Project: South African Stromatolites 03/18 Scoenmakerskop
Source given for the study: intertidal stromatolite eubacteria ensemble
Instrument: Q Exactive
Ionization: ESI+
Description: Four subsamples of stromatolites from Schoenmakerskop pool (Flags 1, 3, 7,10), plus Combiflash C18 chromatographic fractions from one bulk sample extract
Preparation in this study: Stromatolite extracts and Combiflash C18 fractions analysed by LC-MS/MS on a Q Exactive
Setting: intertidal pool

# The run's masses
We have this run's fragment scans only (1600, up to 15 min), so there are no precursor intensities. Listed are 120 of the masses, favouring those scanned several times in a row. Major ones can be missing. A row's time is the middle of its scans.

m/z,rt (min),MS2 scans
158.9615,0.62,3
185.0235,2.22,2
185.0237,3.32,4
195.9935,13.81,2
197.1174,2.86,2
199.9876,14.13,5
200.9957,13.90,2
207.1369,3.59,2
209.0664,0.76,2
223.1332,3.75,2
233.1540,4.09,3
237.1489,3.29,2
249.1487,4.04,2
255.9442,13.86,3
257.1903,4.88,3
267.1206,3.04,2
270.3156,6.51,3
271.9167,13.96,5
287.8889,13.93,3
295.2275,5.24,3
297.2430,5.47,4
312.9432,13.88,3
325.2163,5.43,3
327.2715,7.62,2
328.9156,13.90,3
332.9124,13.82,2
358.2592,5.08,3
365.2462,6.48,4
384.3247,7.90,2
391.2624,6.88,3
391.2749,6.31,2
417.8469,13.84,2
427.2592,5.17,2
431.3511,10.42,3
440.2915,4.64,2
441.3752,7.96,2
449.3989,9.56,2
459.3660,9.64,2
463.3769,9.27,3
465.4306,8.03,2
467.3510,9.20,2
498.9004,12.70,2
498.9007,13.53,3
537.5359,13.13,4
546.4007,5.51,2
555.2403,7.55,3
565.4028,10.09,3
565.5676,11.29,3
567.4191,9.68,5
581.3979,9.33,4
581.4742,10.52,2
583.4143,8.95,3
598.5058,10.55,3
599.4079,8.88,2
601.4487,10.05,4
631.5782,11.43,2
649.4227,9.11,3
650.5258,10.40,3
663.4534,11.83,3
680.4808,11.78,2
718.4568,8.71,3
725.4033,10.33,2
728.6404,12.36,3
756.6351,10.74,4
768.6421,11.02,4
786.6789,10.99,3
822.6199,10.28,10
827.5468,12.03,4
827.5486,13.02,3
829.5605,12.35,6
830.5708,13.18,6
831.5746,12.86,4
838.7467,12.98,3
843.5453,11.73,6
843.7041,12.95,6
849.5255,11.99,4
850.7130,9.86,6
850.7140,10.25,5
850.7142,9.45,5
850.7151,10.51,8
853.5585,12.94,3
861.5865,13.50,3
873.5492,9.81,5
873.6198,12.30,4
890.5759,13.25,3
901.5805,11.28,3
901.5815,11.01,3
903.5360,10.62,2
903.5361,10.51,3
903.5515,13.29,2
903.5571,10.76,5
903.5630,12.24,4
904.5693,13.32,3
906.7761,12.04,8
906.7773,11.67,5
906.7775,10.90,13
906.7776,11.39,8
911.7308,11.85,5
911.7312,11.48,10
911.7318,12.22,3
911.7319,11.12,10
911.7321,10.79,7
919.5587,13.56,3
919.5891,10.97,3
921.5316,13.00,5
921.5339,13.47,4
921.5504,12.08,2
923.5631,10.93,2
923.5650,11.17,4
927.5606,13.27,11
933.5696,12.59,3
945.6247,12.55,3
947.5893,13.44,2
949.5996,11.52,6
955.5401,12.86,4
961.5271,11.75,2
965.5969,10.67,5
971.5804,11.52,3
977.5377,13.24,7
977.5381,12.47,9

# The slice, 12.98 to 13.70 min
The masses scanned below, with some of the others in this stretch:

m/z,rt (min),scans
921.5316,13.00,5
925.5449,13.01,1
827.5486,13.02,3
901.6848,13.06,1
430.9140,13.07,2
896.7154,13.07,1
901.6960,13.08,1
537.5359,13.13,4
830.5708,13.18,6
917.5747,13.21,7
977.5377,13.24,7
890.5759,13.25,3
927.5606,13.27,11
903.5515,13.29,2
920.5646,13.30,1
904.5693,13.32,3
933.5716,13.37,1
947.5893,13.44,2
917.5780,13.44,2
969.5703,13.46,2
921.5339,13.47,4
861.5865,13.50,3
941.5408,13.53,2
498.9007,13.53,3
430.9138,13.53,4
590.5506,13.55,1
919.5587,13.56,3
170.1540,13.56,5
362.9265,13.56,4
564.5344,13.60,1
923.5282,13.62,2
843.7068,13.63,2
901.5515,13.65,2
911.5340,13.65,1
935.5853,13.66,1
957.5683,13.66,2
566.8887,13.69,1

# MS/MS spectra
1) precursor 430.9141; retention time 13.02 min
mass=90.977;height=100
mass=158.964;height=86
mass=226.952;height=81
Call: Likely salt cluster ion.

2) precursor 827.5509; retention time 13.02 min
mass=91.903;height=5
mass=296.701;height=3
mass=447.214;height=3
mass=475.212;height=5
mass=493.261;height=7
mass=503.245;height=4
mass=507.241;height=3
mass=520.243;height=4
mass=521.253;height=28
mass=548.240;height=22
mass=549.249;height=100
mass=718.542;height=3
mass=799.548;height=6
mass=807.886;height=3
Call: Tentative composition C53H71N4O4+.
Ranked candidates for C53H70N4O4 [M+H]+: C=Cc1c(C)c2cc3nc(c4c5[nH]c(cc6nc(cc1[nH]2)C(C=O)=C6CC)c(C)c5C(=O)C4)C(CCC(=O)OCC=C(C)CCCC(C)CCCC(C)CCCC(C)C)C3C (in silico): 11%; C=Cc1c(C)c2cc3nc(c4c5[nH]c(cc6nc(cc1[nH]2)C(C=O)=C6CC)c(C)c5C(=O)C4)C(CCC(=O)OCC=C(C)CC(C)CC(C)CCCC(C)CCCCC)C3C: 6%; C=Cc1c(C)c2cc3nc(c4c5[nH]c(cc6nc(cc1[nH]2)C(C)=C6CC)c(C)c5C(=O)C4=O)C(CCC(=O)OCC=C(C)CCCC(C)CCCC(C)CCCC(C)C)C3C (in silico): 4%; other: 79%
Peak assignments: 549.249: C33H33N4O4+; 521.253: C32H33N4O3+; 493.261: C31H33N4O2+; 475.212: C30H27N4O2+

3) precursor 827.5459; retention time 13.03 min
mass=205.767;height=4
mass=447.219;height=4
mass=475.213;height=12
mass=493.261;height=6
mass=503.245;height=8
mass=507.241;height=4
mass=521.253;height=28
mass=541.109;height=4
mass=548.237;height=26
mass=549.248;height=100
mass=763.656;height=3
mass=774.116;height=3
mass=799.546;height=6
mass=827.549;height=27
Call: Tentative composition C53H71N4O4+.
Ranked candidates for C53H70N4O4 [M+H]+: C=Cc1c(C)c2cc3nc(c4c5[nH]c(cc6nc(cc1[nH]2)C(C=O)=C6CC)c(C)c5C(=O)C4)C(CCC(=O)OCC=C(C)CCCC(C)CCCC(C)CCCC(C)C)C3C (in silico): 11%; C=Cc1c(C)c2cc3nc(c4c5[nH]c(cc6nc(cc1[nH]2)C(C=O)=C6CC)c(C)c5C(=O)C4)C(CCC(=O)OCC=C(C)CC(C)CC(C)CCCC(C)CCCCC)C3C: 6%; C=Cc1c(C)c2cc3nc(c4c5[nH]c(cc6nc(cc1[nH]2)C(C)=C6CC)c(C)c5C(=O)C4=O)C(CCC(=O)OCC=C(C)CCCC(C)CCCC(C)CCCC(C)C)C3C (in silico): 4%; other: 79%
Peak assignments: 827.549: C53H71N4O4+ precursor; 549.248: C33H33N4O4+; 521.253: C32H33N4O3+; 503.245: C32H31N4O2+; 493.261: C31H33N4O2+; 475.213: C30H27N4O2+; 447.219: C29H27N4O+

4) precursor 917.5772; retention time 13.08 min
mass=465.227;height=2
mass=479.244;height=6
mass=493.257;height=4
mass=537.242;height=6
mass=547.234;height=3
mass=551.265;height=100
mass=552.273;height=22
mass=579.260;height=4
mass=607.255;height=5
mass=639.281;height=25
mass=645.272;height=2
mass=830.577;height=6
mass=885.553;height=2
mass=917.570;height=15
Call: Tentative composition C56H77N4O7+.
Ranked candidates for C56H76N4O7 [M+H]+: C=Cc1c(C)c2cc3nc(c4c5nc(cc6[nH]c(cc1[nH]2)c(C)c6CC)C(C)=C5C(=O)OC4(OC)C(=O)OC)C(CCC(=O)OCC=C(C)CCCC(C)CCCC(C)CCCC(C)C)C3C: 12%; C=Cc1c2[nH]c(c1C)C=C1N=C(C(=C(O)C(=O)OC)C3=NC(=CC4=NC(=C2)C(C)=C4CC)C(C)=C3C(=O)OC)C(CCC(=O)OCC=C(C)CCCC(C)CCCC(C)CCCC(C)C)C1C: 6%; other: 82%
Peak assignments: 917.570: C56H77N4O7+ precursor; 639.281: C36H39N4O7+; 607.255: C35H35N4O6+; 579.260: C34H35N4O5+; 551.265: C33H35N4O4+

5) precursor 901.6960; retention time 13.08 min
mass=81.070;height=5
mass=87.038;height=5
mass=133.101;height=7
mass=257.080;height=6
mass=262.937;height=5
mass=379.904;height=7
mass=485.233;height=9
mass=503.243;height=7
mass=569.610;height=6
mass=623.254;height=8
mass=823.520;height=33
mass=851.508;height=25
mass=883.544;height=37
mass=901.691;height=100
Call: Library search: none. No confident formula. Low-mass fragments fit 133.101 C10H13+, 81.070 C6H9+.

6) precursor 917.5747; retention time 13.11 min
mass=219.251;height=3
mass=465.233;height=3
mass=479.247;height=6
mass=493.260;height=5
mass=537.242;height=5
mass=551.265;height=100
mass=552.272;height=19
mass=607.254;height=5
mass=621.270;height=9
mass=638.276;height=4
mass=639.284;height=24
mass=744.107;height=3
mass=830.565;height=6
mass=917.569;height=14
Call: Tentative composition C56H77N4O7+.
Ranked candidates for C56H76N4O7 [M+H]+: C=Cc1c(C)c2cc3nc(c4c5nc(cc6[nH]c(cc1[nH]2)c(C)c6CC)C(C)=C5C(=O)OC4(OC)C(=O)OC)C(CCC(=O)OCC=C(C)CCCC(C)CCCC(C)CCCC(C)C)C3C: 11%; C=Cc1c2[nH]c(c1C)C=C1N=C(C(=C(O)C(=O)OC)C3=NC(=CC4=NC(=C2)C(C)=C4CC)C(C)=C3C(=O)OC)C(CCC(=O)OCC=C(C)CCCC(C)CCCC(C)CCCC(C)C)C1C: 6%; other: 83%
Peak assignments: 917.569: C56H77N4O7+ precursor; 639.284: C36H39N4O7+; 621.270: C36H37N4O6+; 607.254: C35H35N4O6+; 552.272: C30H38N3O7+; 551.265: C33H35N4O4+; 479.247: C35H31N2+

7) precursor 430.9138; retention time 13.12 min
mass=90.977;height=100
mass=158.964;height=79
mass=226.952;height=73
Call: Likely salt cluster ion.

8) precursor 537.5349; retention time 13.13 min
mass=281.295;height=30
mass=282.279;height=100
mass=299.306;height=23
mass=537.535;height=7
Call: [M+H]+ of C34H68N2O2; probably N-[2-(hexadecanoylamino)ethyl]hexadecanamide, CCCCCCCCCCCCCCCC(=O)NCCNC(=O)CCCCCCCCCCCCCCC or a near isomer. Class: Fatty Acyls.
Peak assignments: 537.535: C34H69N2O2+ precursor; 299.306: C18H39N2O+; 282.279: C18H36NO+; 281.295: C18H37N2+

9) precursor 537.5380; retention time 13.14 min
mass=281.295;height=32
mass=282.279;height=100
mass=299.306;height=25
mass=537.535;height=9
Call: [M+H]+ of C34H68N2O2; probably N-[2-(hexadecanoylamino)ethyl]hexadecanamide, CCCCCCCCCCCCCCCC(=O)NCCNC(=O)CCCCCCCCCCCCCCC or a near isomer. Class: Fatty Acyls.
Peak assignments: 537.535: C34H69N2O2+ precursor; 299.306: C18H39N2O+; 282.279: C18H36NO+; 281.295: C18H37N2+

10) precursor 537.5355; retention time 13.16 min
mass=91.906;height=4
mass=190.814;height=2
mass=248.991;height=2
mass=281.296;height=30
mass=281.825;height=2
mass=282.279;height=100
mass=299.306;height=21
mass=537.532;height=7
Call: [M+H]+ of C34H68N2O2; probably N-[2-(hexadecanoylamino)ethyl]hexadecanamide, CCCCCCCCCCCCCCCC(=O)NCCNC(=O)CCCCCCCCCCCCCCC or a near isomer. Class: Fatty Acyls.
Peak assignments: 537.532: C34H69N2O2+ precursor; 299.306: C18H39N2O+; 282.279: C18H36NO+; 281.296: C18H37N2+

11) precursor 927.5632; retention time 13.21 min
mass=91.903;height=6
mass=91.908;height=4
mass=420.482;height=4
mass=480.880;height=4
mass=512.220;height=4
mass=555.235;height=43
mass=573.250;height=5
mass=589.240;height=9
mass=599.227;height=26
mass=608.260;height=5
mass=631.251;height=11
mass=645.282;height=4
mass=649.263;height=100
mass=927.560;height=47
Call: Tentative composition C55H76N4NaO7+. Another ion of the same compound would help confirm this.
Peak assignments: 927.560: C55H76N4NaO7+ precursor; 631.251: C35H36N4NaO6+; 608.260: C35H39NNaO7+; 599.227: C34H32N4NaO5+

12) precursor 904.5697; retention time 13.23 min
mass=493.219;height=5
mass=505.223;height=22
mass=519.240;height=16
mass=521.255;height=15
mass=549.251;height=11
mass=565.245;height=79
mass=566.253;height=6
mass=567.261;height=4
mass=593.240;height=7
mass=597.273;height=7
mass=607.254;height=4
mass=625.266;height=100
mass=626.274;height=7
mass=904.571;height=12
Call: Tentative composition C55H75N4O7+. The selected precursor is its M+1 isotope peak.

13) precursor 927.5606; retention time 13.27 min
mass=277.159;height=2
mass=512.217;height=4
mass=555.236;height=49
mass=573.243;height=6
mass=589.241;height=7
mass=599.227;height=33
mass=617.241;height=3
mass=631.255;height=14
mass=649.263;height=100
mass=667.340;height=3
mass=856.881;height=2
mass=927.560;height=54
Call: Tentative composition C55H76N4NaO7+. Another ion of the same compound would help confirm this.
Peak assignments: 927.560: C55H76N4NaO7+ precursor; 649.263: C35H38N4NaO7+; 631.255: C35H36N4NaO6+; 599.227: C34H32N4NaO5+; 589.241: C33H34N4NaO5+

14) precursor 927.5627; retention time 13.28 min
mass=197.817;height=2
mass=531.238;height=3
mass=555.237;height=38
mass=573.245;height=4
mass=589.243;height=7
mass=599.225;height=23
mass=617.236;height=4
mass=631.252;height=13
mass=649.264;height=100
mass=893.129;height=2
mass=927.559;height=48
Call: Tentative composition C55H76N4NaO7+. Another ion of the same compound would help confirm this.
Peak assignments: 927.559: C55H76N4NaO7+ precursor; 631.252: C35H36N4NaO6+; 599.225: C34H32N4NaO5+

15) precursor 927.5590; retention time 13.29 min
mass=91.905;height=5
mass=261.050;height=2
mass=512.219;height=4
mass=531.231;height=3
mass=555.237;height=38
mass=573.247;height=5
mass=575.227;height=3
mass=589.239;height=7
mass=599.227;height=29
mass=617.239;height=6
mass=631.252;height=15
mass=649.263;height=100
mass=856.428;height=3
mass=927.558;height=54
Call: Tentative composition C55H76N4NaO7+. Another ion of the same compound would help confirm this.
Peak assignments: 927.558: C55H76N4NaO7+ precursor; 631.252: C35H36N4NaO6+; 617.239: C34H34N4NaO6+; 599.227: C34H32N4NaO5+; 573.247: C33H34N4NaO4+

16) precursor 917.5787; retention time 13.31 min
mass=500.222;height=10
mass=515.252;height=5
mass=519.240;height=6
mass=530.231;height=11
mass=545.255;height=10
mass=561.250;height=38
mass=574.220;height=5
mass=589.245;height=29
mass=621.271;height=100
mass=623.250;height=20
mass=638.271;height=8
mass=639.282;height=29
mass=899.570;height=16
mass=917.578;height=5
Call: Tentative composition C56H77N4O7+.
Peak assignments: 917.578: C56H77N4O7+ precursor; 899.570: C56H75N4O6+ (H2O lost); 639.282: C36H39N4O7+; 623.250: C35H35N4O7+; 621.271: C36H37N4O6+; 589.245: C35H33N4O5+; 561.250: C34H33N4O4+; 515.252: C26H35N4O7+; 500.222: C34H30NO3+

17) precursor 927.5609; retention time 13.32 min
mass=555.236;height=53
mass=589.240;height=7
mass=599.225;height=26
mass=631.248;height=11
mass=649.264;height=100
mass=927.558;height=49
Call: Tentative composition C55H76N4NaO7+. Another ion of the same compound would help confirm this.
Peak assignments: 927.558: C55H76N4NaO7+ precursor; 599.225: C34H32N4NaO5+

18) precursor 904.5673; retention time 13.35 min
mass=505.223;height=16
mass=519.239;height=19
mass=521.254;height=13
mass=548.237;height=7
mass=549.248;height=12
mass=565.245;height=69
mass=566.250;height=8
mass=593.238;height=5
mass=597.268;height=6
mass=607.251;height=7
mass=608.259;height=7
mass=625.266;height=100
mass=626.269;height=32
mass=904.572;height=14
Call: Ion C55H75N4O7+, likely [M+H]+ of C55H74N4O7; structure open. Class: Tetrapyrroles and derivatives. The selected precursor is its M+1 isotope peak.

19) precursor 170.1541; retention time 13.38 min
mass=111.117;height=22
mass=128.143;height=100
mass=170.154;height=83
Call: Ion C10H20NO+, likely [M+H]+ of C10H19NO; structure open.
Peak assignments: 170.154: C10H20NO+ precursor; 128.143: C8H18N+ (C2H2O lost); 111.117: C8H15+ (C2H5NO lost)

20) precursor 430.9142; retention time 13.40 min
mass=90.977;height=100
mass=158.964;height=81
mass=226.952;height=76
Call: Likely salt cluster ion.

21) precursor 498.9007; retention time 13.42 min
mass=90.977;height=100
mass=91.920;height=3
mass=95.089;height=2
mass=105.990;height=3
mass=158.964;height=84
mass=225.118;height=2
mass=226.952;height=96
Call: Likely salt cluster ion.

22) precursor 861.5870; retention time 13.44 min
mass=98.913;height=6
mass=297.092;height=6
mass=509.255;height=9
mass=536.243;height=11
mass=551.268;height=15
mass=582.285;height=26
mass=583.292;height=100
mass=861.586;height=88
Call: [M+H]+ of C54H76N4O5; a weak lead is CCc1c(C)c2[nH]c1=Cc1[nH]c3c(c1C)C(=O)C(C(=O)OC)C3=C1NC(=Cc3[nH]c(c(C)c3C)C=2)C(C)C1CCC(=O)OCC=C(C)CCCC(C)CCCC(C)CCCC(C)C or something close to it. Class: Tetrapyrroles and derivatives.
Ranked candidates for C54H76N4O5 [M+H]+: CCc1c(C)c2[nH]c1=Cc1[nH]c3c(c1C)C(=O)C(C(=O)OC)C3=C1NC(=Cc3[nH]c(c(C)c3C)C=2)C(C)C1CCC(=O)OCC=C(C)CCCC(C)CCCC(C)CCCC(C)C: 38%; C=CC1C2=NC(=C1C)C=C1N=C(C(CCC(=O)OCC=C(C)CCCC(C)CCCC(C)CCCC(C)C)C1C)C1C3N=C(C=C3C(=O)C1C(=O)OC)Cc1[nH]c(c(C)c1CC)C2: 13%; C=Cc1c2[nH]c(c1C)C=C1NC(=C3c4[nH]c(c(C)c4C(=O)C3C(O)OC)C=c3[nH]c(cc3CC)=C2)C(CCC(=O)OCC=C(C)CCCC(C)CCCC(C)CCCC(C)C)C1C: 4%; CCC1c2cc3cc4c([nH]3)c(c3nc(cc5[nH]c(cc(n2)C1C)c(C(C)=O)c5C)C(C)C3CCC(=O)OCC=C(C)CCCC(C)CCCC(C)CCCC(C)C)C(C(=O)OC)C4: 3%; other: 42%
Peak assignments: 861.586: C54H77N4O5+ precursor; 583.292: C34H39N4O5+; 582.285: C34H38N4O5+•; 536.243: C34H34NO5+; 509.255: C31H33N4O3+; 297.092: C21H13O2+

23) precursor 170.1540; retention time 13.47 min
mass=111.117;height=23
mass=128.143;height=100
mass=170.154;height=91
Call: Ion C10H20NO+, likely [M+H]+ of C10H19NO; structure open.
Peak assignments: 170.154: C10H20NO+ precursor; 128.143: C8H18N+ (C2H2O lost); 111.117: C8H15+ (C2H5NO lost)

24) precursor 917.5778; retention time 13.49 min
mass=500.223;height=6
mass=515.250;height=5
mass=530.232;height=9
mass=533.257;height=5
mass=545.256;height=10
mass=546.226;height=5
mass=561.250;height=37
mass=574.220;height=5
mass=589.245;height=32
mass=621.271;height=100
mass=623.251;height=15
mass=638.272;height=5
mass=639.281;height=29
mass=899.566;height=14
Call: Tentative composition C56H77N4O7+.
Peak assignments: 899.566: C56H75N4O6+ (H2O lost); 639.281: C36H39N4O7+; 623.251: C35H35N4O7+; 621.271: C36H37N4O6+; 589.245: C35H33N4O5+; 561.250: C34H33N4O4+; 515.250: C26H35N4O7+; 500.223: C34H30NO3+

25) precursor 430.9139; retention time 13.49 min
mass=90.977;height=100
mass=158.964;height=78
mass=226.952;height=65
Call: Likely salt cluster ion.

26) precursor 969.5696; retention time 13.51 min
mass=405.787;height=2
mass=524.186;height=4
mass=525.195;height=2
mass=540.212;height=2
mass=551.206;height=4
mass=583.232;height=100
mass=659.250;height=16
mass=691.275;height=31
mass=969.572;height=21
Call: Tentative composition C57H78N4NaO8+. Another ion of the same compound would help confirm this.
Peak assignments: 969.572: C57H78N4NaO8+ precursor; 659.250: C36H36N4NaO7+

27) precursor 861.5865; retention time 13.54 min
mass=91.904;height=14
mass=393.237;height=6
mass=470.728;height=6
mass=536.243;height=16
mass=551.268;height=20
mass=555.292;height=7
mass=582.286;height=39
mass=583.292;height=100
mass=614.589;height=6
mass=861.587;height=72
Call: Tentative composition C54H77N4O5+. A better scan would help confirm this.
Ranked candidates for C54H76N4O5 [M+H]+: CCc1c(C)c2[nH]c1=Cc1[nH]c3c(c1C)C(=O)C(C(=O)OC)C3=C1NC(=Cc3[nH]c(c(C)c3C)C=2)C(C)C1CCC(=O)OCC=C(C)CCCC(C)CCCC(C)CCCC(C)C: 24%; C=CC1C2=NC(=C1C)C=C1N=C(C(CCC(=O)OCC=C(C)CCCC(C)CCCC(C)CCCC(C)C)C1C)C1C3N=C(C=C3C(=O)C1C(=O)OC)Cc1[nH]c(c(C)c1CC)C2: 8%; C=Cc1c2[nH]c(c1C)C=C1NC(=C3c4[nH]c(c(C)c4C(=O)C3C(O)OC)C=c3[nH]c(cc3CC)=C2)C(CCC(=O)OCC=C(C)CCCC(C)CCCC(C)CCCC(C)C)C1C: 3%; other: 65%
Peak assignments: 861.587: C54H77N4O5+ precursor; 583.292: C34H39N4O5+; 582.286: C34H38N4O5+•; 536.243: C34H34NO5+

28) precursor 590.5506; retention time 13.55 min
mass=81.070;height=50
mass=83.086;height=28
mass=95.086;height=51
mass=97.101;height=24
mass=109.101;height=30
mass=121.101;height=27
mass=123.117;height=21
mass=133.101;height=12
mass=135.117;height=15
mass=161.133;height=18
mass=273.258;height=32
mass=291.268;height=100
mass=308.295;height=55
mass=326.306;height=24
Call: Tentative composition C38H72NO3+.
Peak assignments: 326.306: C20H40NO2+; 308.295: C20H38NO+; 291.268: C20H35O+; 273.258: C20H33+; 161.133: C12H17+; 135.117: C10H15+; 133.101: C10H13+; 123.117: C9H15+; 121.101: C9H13+; 109.101: C8H13+; 97.101: C7H13+; 95.086: C7H11+; 83.086: C6H11+; 81.070: C6H9+

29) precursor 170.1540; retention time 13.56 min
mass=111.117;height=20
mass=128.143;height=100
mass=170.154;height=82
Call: Ion C10H20NO+, likely [M+H]+ of C10H19NO; structure open.
Peak assignments: 170.154: C10H20NO+ precursor; 128.143: C8H18N+ (C2H2O lost); 111.117: C8H15+ (C2H5NO lost)

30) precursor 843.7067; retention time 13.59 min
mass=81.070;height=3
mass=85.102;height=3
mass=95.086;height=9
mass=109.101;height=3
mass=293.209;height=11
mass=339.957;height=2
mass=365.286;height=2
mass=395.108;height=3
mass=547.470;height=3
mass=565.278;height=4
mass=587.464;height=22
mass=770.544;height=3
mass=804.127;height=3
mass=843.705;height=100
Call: Tentative composition C51H96NaO7+.
Peak assignments: 843.705: C51H96NaO7+ precursor; 587.464: C35H64NaO5+; 547.470: C33H64NaO4+; 293.209: C16H30NaO3+; 109.101: C8H13+; 95.086: C7H11+; 85.102: C6H13+; 81.070: C6H9+

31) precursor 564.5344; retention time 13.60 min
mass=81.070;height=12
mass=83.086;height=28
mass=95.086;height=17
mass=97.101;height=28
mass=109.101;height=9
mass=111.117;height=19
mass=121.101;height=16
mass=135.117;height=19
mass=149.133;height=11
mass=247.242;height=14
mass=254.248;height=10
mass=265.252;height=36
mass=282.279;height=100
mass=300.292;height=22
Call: Ion C36H70NO3+, likely [M+H]+ of C36H69NO3; structure open.
Peak assignments: 282.279: C18H36NO+; 265.252: C18H33O+; 254.248: C16H32NO+; 247.242: C18H31+; 149.133: C11H17+; 135.117: C10H15+; 121.101: C9H13+; 111.117: C8H15+; 109.101: C8H13+; 97.101: C7H13+; 95.086: C7H11+; 83.086: C6H11+; 81.070: C6H9+

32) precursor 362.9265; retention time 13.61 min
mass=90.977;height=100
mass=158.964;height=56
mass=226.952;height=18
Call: Likely salt cluster ion.

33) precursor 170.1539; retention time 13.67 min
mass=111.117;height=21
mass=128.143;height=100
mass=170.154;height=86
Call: Ion C10H20NO+, likely [M+H]+ of C10H19NO; structure open.
Peak assignments: 170.154: C10H20NO+ precursor; 128.143: C8H18N+ (C2H2O lost); 111.117: C8H15+ (C2H5NO lost)

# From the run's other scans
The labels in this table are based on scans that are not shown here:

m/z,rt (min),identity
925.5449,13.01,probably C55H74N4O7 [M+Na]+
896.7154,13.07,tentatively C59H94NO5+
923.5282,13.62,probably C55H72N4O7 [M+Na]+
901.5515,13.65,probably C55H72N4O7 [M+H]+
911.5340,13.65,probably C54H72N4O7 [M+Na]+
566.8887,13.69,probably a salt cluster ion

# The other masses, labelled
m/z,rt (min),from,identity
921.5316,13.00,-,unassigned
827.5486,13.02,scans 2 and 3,tentatively C53H71N4O4+
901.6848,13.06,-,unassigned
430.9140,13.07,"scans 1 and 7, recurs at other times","probably a salt cluster ion (perhaps background, or a peak's tail)"
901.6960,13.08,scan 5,unassigned
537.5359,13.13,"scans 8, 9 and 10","likely N-[2-(hexadecanoylamino)ethyl]hexadecanamide or an isomer, C34H68N2O2 [M+H]+, usually a lab contaminant"
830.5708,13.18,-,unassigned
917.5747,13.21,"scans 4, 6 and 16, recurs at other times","tentatively C56H77N4O7+ (perhaps background, or a peak's tail)"
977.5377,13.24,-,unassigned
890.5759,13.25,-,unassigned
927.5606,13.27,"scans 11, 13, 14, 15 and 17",tentatively C55H76N4NaO7+
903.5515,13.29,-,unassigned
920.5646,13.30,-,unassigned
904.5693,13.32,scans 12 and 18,perhaps an isotope peak of C55H75N4O7+
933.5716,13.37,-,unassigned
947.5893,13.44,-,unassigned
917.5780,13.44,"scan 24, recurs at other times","tentatively C56H77N4O7+ (perhaps background, or a peak's tail)"
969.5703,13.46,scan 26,tentatively C57H78N4NaO8+
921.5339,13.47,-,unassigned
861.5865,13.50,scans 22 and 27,"tentatively CCc1c(C)c2[nH]c1=Cc1[nH]c3c(c1C)C(=O)C(C(=O)OC)C3=C1NC(=Cc3[nH]c(c(C)c3C)C=2)C(C)C1CCC(=O)OCC=C(C)CCCC(C)CCCC(C)CCCC(C)C or an isomer, C54H76N4O5 [M+H]+"
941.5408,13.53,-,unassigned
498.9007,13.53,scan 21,probably a salt cluster ion
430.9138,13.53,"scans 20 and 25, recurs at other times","probably a salt cluster ion (perhaps background, or a peak's tail)"
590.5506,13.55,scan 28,tentatively C38H72NO3+
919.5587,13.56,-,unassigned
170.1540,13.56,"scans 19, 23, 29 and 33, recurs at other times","probably C10H19NO [M+H]+ (perhaps background, or a peak's tail)"
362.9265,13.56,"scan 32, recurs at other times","probably a salt cluster ion (perhaps background, or a peak's tail)"
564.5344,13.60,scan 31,probably C36H69NO3 [M+H]+
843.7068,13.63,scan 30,tentatively C51H96NaO7+
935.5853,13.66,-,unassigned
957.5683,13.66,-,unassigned